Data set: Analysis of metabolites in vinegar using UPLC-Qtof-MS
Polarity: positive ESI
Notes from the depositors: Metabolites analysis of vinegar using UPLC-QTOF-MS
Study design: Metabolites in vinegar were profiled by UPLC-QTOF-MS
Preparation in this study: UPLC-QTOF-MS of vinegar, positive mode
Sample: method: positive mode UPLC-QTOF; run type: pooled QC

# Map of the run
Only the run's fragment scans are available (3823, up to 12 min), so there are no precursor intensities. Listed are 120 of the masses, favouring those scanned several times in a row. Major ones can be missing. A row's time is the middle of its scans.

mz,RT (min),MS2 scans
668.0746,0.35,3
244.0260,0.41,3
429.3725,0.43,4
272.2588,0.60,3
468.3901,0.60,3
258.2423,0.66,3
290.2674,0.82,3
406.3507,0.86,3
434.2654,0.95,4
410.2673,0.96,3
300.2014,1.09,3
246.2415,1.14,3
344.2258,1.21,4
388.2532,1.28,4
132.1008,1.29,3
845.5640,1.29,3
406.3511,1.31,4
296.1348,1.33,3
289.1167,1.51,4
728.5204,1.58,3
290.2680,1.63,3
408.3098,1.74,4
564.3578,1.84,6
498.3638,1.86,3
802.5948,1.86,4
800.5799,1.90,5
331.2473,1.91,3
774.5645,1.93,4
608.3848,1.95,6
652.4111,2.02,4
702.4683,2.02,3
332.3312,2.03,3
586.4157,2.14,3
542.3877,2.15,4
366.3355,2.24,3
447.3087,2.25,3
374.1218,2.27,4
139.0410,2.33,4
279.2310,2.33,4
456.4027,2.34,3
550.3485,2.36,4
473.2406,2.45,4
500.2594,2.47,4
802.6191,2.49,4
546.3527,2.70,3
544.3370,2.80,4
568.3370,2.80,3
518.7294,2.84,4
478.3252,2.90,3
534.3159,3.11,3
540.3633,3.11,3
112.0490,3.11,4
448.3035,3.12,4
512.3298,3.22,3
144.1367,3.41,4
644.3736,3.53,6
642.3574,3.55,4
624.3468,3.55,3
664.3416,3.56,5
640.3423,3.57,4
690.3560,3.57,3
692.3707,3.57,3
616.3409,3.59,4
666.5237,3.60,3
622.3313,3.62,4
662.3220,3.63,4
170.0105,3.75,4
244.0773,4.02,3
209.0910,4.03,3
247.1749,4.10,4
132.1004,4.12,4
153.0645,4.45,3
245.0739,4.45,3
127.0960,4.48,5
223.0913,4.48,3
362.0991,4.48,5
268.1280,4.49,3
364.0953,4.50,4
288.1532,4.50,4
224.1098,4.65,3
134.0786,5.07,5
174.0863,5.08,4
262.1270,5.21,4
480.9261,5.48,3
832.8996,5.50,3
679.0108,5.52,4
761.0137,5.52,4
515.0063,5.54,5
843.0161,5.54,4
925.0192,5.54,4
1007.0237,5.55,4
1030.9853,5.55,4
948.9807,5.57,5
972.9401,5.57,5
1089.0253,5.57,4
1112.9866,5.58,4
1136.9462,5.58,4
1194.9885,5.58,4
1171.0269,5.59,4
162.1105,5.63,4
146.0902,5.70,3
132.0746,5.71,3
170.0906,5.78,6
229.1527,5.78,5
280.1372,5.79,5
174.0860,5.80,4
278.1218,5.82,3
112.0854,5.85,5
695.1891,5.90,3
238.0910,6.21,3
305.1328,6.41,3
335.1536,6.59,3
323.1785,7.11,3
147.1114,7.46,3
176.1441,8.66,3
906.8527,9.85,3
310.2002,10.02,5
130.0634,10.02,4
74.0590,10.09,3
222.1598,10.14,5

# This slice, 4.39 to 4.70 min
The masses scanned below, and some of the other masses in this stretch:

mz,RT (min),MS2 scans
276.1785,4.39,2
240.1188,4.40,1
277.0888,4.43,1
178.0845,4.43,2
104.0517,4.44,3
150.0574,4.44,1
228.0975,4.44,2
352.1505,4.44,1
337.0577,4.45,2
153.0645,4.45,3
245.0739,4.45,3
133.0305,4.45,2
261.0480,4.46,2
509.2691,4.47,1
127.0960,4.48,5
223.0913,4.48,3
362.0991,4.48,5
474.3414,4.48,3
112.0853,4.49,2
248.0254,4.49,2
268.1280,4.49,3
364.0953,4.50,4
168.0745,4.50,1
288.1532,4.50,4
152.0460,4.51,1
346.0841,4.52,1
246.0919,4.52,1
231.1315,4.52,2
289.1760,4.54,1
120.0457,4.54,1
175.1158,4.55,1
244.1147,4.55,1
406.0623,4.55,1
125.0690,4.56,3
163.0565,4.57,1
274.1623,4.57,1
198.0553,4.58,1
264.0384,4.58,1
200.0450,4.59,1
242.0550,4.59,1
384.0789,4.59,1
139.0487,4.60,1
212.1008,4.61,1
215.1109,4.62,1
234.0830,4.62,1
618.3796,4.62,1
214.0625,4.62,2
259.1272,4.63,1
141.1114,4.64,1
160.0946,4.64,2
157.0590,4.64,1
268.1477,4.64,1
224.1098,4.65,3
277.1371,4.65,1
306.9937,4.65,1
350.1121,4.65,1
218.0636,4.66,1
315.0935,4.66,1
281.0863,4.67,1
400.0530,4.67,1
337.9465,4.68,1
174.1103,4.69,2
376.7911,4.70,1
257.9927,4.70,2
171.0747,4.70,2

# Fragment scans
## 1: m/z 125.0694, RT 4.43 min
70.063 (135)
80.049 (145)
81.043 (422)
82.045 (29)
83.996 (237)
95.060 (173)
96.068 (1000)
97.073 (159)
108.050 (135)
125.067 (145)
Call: C6H9N2O+; most likely C6H8N2O as [M+H]+. No structure assigned. Estimated probability 0.93. Class: Azoles.
Peaks:
- m/z 70.063 C4H8N+ (loss of C2HNO)
- m/z 80.049 C5H6N+ (loss of CH3NO)
- m/z 81.043 C4H5N2+ (loss of C2H4O)
- m/z 95.060 C5H7N2+ (loss of CH2O)
Possible structures for C6H8N2O [M+H]+ (probability):
- 2-(3-methylimidazol-4-yl)acetaldehyde, Cn1cncc1CC=O 0.11
- Cn1cnc(CC=O)c1 0.11
- 4-methylpyrazine-1-carbaldehyde, CN1C=CN(C=O)C=C1 0.03
- none of these 0.75

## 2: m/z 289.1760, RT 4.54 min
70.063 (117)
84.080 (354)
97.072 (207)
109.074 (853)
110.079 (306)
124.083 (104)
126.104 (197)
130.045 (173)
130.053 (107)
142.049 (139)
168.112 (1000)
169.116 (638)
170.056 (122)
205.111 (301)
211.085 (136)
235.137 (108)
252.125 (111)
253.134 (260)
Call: Fragments with one fitting formula: 84.080 C5H10N+, 70.063 C4H8N+. Often a marker: 84.080 (lysine or pipecolate immonium); isomers are possible.

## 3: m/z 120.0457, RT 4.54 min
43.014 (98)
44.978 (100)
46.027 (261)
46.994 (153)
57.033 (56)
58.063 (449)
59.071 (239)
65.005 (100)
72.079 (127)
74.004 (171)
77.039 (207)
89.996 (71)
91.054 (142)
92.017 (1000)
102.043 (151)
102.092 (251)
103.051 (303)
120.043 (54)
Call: Neutral losses: HNCO to 77.039, C2H6O to 74.004. Fragments with one fitting formula: 72.079 C4H10N+, 58.063 C3H8N+, 57.033 C3H5O+.

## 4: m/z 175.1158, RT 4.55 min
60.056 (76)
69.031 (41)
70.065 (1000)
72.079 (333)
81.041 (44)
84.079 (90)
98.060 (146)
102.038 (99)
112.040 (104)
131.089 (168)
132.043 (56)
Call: [M+H]+ of C6H14N4O2; best candidate, uncertain: Arginine, NC(N)=NCCCC(N)C(=O)O. Estimated probability 0.56.
Peaks:
- m/z 70.065 C4H8N+
- m/z 72.079 C4H10N+
- m/z 84.079 C5H10N+ (loss of CH5N3O2)
- m/z 98.060 C5H8NO+ (loss of CH7N3O)
Possible structures for C6H14N4O2 [M+H]+ (probability):
- Arginine, NC(N)=NCCCC(N)C(=O)O 0.56
- none of these 0.44

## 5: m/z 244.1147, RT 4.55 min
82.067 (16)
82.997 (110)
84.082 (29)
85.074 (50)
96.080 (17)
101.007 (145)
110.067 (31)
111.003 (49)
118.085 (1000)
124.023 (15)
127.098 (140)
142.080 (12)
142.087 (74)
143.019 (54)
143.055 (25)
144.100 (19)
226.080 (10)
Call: Formula candidates: C11H18NO5+ 0.31. Fragments with one fitting formula: 118.085 C5H12NO2+.

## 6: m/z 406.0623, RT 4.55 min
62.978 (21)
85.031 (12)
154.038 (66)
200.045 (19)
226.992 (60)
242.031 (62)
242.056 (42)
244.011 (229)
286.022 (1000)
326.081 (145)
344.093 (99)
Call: Formula candidates: C15H15F3N3O5S+ 0.08. Neutral losses: C6H10O5 to 244.011.

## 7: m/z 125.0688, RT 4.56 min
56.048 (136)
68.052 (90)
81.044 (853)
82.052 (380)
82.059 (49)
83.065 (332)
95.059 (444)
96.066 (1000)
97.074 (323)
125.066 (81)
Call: C6H9N2O+; most likely C6H8N2O as [M+H]+. No structure assigned. Estimated probability 0.93.
Peaks:
- m/z 56.048 C3H6N+ (loss of C3H3NO)
- m/z 81.044 C4H5N2+ (loss of C2H4O)
- m/z 95.059 C5H7N2+ (loss of CH2O)
- m/z 97.074 C5H9N2+ (loss of CO)
Possible structures for C6H8N2O [M+H]+ (probability):
- 2-(3-methylimidazol-4-yl)acetaldehyde, Cn1cncc1CC=O 0.22
- Cn1cnc(CC=O)c1 0.19
- 4-methylpyrazine-1-carbaldehyde, CN1C=CN(C=O)C=C1 0.03
- none of these 0.56

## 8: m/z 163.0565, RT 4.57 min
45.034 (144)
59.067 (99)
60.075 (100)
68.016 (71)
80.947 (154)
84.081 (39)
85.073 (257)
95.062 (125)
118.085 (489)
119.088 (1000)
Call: No confident match or formula.

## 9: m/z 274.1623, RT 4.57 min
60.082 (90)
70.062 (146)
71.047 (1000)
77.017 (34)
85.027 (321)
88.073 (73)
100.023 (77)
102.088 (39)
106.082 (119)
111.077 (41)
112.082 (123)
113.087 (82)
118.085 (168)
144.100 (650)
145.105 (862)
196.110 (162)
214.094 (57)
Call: Fragments with one fitting formula: 118.085 C5H12NO2+, 60.082 C3H10N+.

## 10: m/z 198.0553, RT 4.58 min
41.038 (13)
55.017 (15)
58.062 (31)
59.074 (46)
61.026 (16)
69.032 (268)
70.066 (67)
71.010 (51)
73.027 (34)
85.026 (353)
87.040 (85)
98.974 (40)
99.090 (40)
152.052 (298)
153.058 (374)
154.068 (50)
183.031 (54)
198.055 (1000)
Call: Neutral losses: CH2O2 to 152.052. Fragments with one fitting formula: 73.027 C3H5O2+, 70.066 C4H8N+. Often a marker: 70.066 (proline immonium); isomers are possible.

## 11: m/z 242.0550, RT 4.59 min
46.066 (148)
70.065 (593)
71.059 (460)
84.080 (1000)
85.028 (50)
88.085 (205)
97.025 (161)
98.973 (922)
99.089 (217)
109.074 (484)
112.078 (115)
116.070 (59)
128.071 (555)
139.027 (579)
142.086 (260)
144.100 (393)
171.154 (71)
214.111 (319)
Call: Fragments with one fitting formula: 116.070 C5H10NO2+, 88.085 C3H10N3+, 85.028 C4H5O2+, 84.080 C5H10N+, 71.059 C3H7N2+, 70.065 C4H8N+, 46.066 C2H8N+. Often a marker: 84.080 (lysine or pipecolate immonium), 70.065 (proline immonium); isomers are possible.

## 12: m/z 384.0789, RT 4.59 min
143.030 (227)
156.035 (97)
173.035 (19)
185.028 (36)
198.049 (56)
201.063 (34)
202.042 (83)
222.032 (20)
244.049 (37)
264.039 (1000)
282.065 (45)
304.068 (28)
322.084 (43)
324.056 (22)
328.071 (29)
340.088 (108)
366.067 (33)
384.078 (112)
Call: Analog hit: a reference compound | O=CC(NC(Cc1ccccc1)C(=O)O)C(O)C(O)C(O)CO | [M+Na]+ | delta +33.9610 | +Cl -H. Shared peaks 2, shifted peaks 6. Likely C15H20ClNO7, observed as [M+Na]+. Probably a chlorinated form; the site is not known. The link is tentative.
Peaks:
- m/z 143.030 C4H8NaO4+
- m/z 202.042 C12H9ClN+
- m/z 304.068 C14H16ClNNaO3+ (loss of CH4O4)
- m/z 340.088 C14H20ClNNaO5+ (loss of CO2)
- m/z 366.067 C15H18ClNNaO6+ (loss of H2O)
- m/z 384.078 C15H20ClNNaO7+ (precursor)

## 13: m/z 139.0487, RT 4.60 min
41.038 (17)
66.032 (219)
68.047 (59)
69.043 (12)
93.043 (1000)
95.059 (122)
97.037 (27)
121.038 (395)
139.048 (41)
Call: Urocanic acid, C6H6N2O2, [M+H]+, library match (level 2). SMILES O=C(O)C=Cc1c[nH]cn1. (Organoheterocyclic compounds > Azoles).
Peaks:
- m/z 41.038 C3H5+ (loss of C3H2N2O2)
- m/z 66.032 C4H4N+ (loss of C2H3NO2)
- m/z 69.043 C3H5N2+ (loss of C3H2O2)
- m/z 93.043 C5H5N2+ (loss of CH2O2)
- m/z 95.059 C5H7N2+ (loss of CO2)
- m/z 121.038 C6H5N2O+ (loss of H2O)
- m/z 139.048 C6H7N2O2+ (precursor)

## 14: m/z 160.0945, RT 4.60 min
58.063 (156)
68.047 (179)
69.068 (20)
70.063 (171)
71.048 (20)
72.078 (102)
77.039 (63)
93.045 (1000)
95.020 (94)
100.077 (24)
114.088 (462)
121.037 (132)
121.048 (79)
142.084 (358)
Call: Ion formula C7H14NO3+; adduct and structure open. This scan alone may not settle the call.

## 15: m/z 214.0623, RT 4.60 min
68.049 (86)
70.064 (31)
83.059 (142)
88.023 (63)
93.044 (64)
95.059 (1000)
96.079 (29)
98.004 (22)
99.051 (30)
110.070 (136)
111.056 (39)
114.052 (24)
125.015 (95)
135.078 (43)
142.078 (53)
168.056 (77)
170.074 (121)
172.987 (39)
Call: C8H12N3O2S+; most likely C8H11N3O2S as [M+H]+. No structure assigned. Estimated probability 0.94. Class: Carboxylic acids and derivatives.
Peaks:
- m/z 68.049 C4H6N+
- m/z 83.059 C4H7N2+
- m/z 93.044 C5H5N2+
- m/z 95.059 C5H7N2+
- m/z 110.070 C5H8N3+
- m/z 125.015 C5H5N2S+ (loss of C3H7NO2)
- m/z 168.056 C7H10N3S+ (loss of CH2O2)
- m/z 170.074 C7H12N3S+ (loss of CO2)
Possible structures for C8H11N3O2S [M+H]+ (probability):
- O=C(O)C1CSC(Cc2cnc[nH]2)N1 (in silico) 0.18
- O=C(O)C1(Cc2cnc[nH]2)NCCS1 0.04
- none of these 0.78

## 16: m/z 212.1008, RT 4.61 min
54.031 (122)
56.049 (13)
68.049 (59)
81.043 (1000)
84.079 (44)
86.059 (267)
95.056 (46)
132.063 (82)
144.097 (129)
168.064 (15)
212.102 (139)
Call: C9H14N3O3+; most likely C9H13N3O3 as [M+H]+. No structure assigned. Estimated probability 0.98. Class: Carboxylic acids and derivatives.
Peaks:
- m/z 68.049 C4H6N+
- m/z 81.043 C4H5N2+
- m/z 84.079 C5H10N+
- m/z 86.059 C4H8NO+
- m/z 132.063 C5H10NO3+ (loss of C4H4N2)
- m/z 212.102 C9H14N3O3+ (precursor)
Possible structures for C9H13N3O3 [M+H]+ (probability):
- O=C(O)C1CC(O)CN1Cc1cnc[nH]1 (in silico) 0.18
- none of these 0.82

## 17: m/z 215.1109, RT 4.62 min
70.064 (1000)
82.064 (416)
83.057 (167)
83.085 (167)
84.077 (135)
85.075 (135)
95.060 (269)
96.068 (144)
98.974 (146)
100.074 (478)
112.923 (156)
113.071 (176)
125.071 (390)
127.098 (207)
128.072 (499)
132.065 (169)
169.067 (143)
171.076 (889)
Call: Fragments with one fitting formula: 85.075 C4H9N2+, 83.085 C6H11+, 70.064 C4H8N+. Often a marker: 70.064 (proline immonium); isomers are possible.

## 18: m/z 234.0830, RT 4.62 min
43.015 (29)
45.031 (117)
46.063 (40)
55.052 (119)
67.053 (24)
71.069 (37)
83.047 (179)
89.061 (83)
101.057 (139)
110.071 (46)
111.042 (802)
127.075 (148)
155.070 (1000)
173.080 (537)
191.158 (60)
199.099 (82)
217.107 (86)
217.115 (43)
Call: Elutes with scan 16, and the two masses fit one molecule, C9H13N3O3, as [M+H]+ there and [M+Na]+ here. So this ion is probably C9H13N3NaO3+.
Peaks:
- m/z 110.071 C5H8N3+
- m/z 127.075 C7H11O2+
- m/z 155.070 C8H11O3+ (loss of CH2N3Na)

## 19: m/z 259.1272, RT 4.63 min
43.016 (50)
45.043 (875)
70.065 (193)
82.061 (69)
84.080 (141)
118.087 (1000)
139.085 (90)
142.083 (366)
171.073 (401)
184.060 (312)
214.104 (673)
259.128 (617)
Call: Formula candidates: C11H19N2O5+ 0.37. Fragments with one fitting formula: 118.087 C5H12NO2+, 84.080 C5H10N+, 70.065 C4H8N+, 43.016 C2H3O+. Often a marker: 70.065 (proline immonium); isomers are possible.

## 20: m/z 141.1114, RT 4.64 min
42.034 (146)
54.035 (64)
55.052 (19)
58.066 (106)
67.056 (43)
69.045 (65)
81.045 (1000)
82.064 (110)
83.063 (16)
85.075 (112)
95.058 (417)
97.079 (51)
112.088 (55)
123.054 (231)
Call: C6H13N4+; most likely C6H12N4 as [M+H]+. No structure assigned. Estimated probability 0.79.
Peaks:
- m/z 42.034 C2H4N+ (loss of C4H9N3)
- m/z 54.035 C3H4N+ (loss of C3H9N3)
- m/z 58.066 C3H8N+ (loss of C3H5N3)
- m/z 69.045 C3H5N2+ (loss of C3H8N2)
- m/z 81.045 C4H5N2+ (loss of C2H8N2)
- m/z 82.064 C5H8N+ (loss of CH5N3)
- m/z 85.075 C4H9N2+ (loss of C2H4N2)
- m/z 95.058 C5H7N2+ (loss of CH6N2)
- m/z 112.088 C5H10N3+ (loss of CH3N)

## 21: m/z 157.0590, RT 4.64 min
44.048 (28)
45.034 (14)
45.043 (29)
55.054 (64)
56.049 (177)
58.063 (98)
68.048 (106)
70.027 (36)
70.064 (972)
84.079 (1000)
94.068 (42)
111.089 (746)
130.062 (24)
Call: C6H9N2O3+; most likely C6H8N2O3 as [M+H]+. No structure assigned. Some main peaks are unassigned, so the spectrum may be mixed.

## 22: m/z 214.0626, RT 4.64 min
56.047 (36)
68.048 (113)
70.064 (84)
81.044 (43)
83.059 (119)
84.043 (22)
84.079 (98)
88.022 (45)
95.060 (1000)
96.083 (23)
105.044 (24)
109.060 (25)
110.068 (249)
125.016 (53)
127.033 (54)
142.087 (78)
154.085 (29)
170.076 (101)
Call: C8H12N3O2S+; most likely C8H11N3O2S as [M+H]+. No structure assigned. Estimated probability 0.93. Class: Carboxylic acids and derivatives.
Peaks:
- m/z 68.048 C4H6N+
- m/z 70.064 C4H8N+
- m/z 81.044 C4H5N2+
- m/z 83.059 C4H7N2+
- m/z 84.079 C5H10N+
- m/z 88.022 C3H6NS+
- m/z 95.060 C5H7N2+
- m/z 125.016 C5H5N2S+ (loss of C3H7NO2)
- m/z 127.033 C5H7N2S+ (loss of C3H5NO2)
- m/z 142.087 C7H12NO2+ (loss of CN2S)
- m/z 170.076 C7H12N3S+ (loss of CO2)
Possible structures for C8H11N3O2S [M+H]+ (probability):
- O=C(O)C1CSC(Cc2cnc[nH]2)N1 (in silico) 0.18
- O=C(O)C1(Cc2cnc[nH]2)NCCS1 0.04
- none of these 0.78

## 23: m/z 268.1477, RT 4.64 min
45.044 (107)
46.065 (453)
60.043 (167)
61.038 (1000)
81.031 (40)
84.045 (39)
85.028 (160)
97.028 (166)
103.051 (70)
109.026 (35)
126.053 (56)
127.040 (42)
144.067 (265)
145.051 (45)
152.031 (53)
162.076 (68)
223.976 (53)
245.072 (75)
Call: Formula candidates: C9H22N3O6+ 0.13. Fragments with one fitting formula: 60.043 C2H6NO+, 46.065 C2H8N+.

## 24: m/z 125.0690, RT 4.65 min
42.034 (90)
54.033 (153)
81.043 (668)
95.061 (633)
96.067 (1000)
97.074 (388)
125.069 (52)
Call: C6H9N2O+; most likely C6H8N2O as [M+H]+. No structure assigned. Estimated probability 0.96. Class: Azoles.
Peaks:
- m/z 42.034 C2H4N+ (loss of C4H5NO)
- m/z 54.033 C3H4N+ (loss of C3H5NO)
- m/z 81.043 C4H5N2+ (loss of C2H4O)
- m/z 95.061 C5H7N2+ (loss of CH2O)
- m/z 97.074 C5H9N2+ (loss of CO)
- m/z 125.069 C6H9N2O+ (precursor)
Possible structures for C6H8N2O [M+H]+ (probability):
- 2-(3-methylimidazol-4-yl)acetaldehyde, Cn1cncc1CC=O 0.23
- Cn1cnc(CC=O)c1 0.19
- 4-methylpyrazine-1-carbaldehyde, CN1C=CN(C=O)C=C1 0.03
- none of these 0.55

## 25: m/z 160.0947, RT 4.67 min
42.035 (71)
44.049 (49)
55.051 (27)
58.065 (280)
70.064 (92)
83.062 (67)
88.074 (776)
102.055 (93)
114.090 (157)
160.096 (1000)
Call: [M+H]+ of C7H13NO3, probably Betonicine, C[N+]1(C)CC(O)CC1C(=O)[O-]. Estimated probability 0.83.
Peaks:
- m/z 42.035 C2H4N+
- m/z 44.049 C2H6N+
- m/z 58.065 C3H8N+ dimethyliminium
- m/z 70.064 C4H8N+ pyrrolinium (proline/pyrrolidine immonium)
- m/z 88.074 C4H10NO+ (loss of C3H4O2)
- m/z 102.055 C4H8NO2+ (loss of C3H6O)
- m/z 114.090 C6H12NO+ (loss of CH2O2)
- m/z 160.096 C7H14NO3+ (precursor)
Possible structures (probability):
- Betonicine, C[N+]1(C)CC(O)CC1C(=O)[O-] as [M+H]+ 0.83
- 4-methyl-1,4-oxazepane-6-carboxylic acid, CN1CCOCC(C(=O)O)C1 as [M+H]+ 0.05
- 4-hydroxy-1,1-dimethyl-3-pyrrolidin-1-iumcarboxylic acid, C[N+]1(C)CC(O)C(C(=O)O)C1 as [M]+ 0.04
- none of these 0.08

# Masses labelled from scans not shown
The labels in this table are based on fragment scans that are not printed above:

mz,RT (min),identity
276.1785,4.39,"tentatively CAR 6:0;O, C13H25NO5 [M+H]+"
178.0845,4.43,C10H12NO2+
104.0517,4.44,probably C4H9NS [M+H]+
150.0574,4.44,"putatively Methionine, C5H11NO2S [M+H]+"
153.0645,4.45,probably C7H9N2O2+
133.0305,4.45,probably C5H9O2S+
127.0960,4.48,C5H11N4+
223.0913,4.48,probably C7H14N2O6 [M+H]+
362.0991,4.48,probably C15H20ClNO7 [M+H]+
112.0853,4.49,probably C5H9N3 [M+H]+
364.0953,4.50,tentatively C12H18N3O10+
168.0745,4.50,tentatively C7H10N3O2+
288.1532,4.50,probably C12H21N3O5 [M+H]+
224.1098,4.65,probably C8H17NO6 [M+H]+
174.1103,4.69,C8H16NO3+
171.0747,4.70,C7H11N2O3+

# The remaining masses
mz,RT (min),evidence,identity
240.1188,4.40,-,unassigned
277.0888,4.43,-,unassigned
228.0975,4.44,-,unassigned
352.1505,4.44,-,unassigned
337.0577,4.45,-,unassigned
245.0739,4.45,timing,probably [M+Na]+ of the molecule that gives 223.0913 (C7H14N2O6)
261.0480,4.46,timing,probably [M+K]+ of the molecule that gives 223.0913 (C7H14N2O6)
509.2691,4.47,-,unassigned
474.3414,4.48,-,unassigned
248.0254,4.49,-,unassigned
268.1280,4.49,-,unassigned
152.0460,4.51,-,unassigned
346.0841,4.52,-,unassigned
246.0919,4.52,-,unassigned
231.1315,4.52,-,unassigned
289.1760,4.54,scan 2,unassigned
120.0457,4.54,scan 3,unassigned
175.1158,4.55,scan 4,"tentatively Arginine, C6H14N4O2 [M+H]+"
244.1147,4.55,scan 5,unassigned
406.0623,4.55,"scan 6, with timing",probably [M+2Na-H]+ of the molecule that gives 384.0789 (C15H20ClNO7)
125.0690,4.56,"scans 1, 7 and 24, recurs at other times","probably C6H8N2O [M+H]+ (perhaps background, or a peak's tail)"
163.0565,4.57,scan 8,unassigned
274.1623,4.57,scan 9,unassigned
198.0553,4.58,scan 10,unassigned
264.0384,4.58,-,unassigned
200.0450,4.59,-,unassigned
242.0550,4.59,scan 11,unassigned
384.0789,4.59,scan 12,probably C15H20ClNO7 [M+Na]+
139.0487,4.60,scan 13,"putatively Urocanic acid, C6H6N2O2 [M+H]+"
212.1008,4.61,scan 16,probably C9H13N3O3 [M+H]+
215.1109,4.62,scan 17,unassigned
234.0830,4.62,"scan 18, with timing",probably [M+Na]+ of the molecule that gives 212.1008 (C9H13N3O3)
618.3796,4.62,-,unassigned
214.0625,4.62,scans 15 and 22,probably C8H11N3O2S [M+H]+
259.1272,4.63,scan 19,unassigned
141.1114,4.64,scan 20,probably C6H12N4 [M+H]+
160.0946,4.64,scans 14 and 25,"likely Betonicine, C7H13NO3 [M+H]+"
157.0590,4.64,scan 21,probably C6H8N2O3 [M+H]+ (the spectrum may be mixed)
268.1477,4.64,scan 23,unassigned
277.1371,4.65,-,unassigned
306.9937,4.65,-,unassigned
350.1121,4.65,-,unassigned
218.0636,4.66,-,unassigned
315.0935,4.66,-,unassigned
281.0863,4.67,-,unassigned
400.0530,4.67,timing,probably [M+K]+ of the molecule that gives 384.0789 (C15H20ClNO7)
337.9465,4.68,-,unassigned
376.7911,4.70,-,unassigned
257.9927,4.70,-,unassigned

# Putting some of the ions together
- At 4.48 min, 3 masses probably come from one molecule, C7H14N2O6: 223.0913 [M+H]+, 245.0739 [M+Na]+ and 261.0480 [M+K]+.
- At 4.59 min, 3 masses probably come from one molecule, C15H20ClNO7: 384.0789 [M+Na]+, 400.0530 [M+K]+ and 406.0623 [M+2Na-H]+.
- At 4.61 min, 2 masses probably come from one molecule, C9H13N3O3: 212.1008 [M+H]+ and 234.0830 [M+Na]+.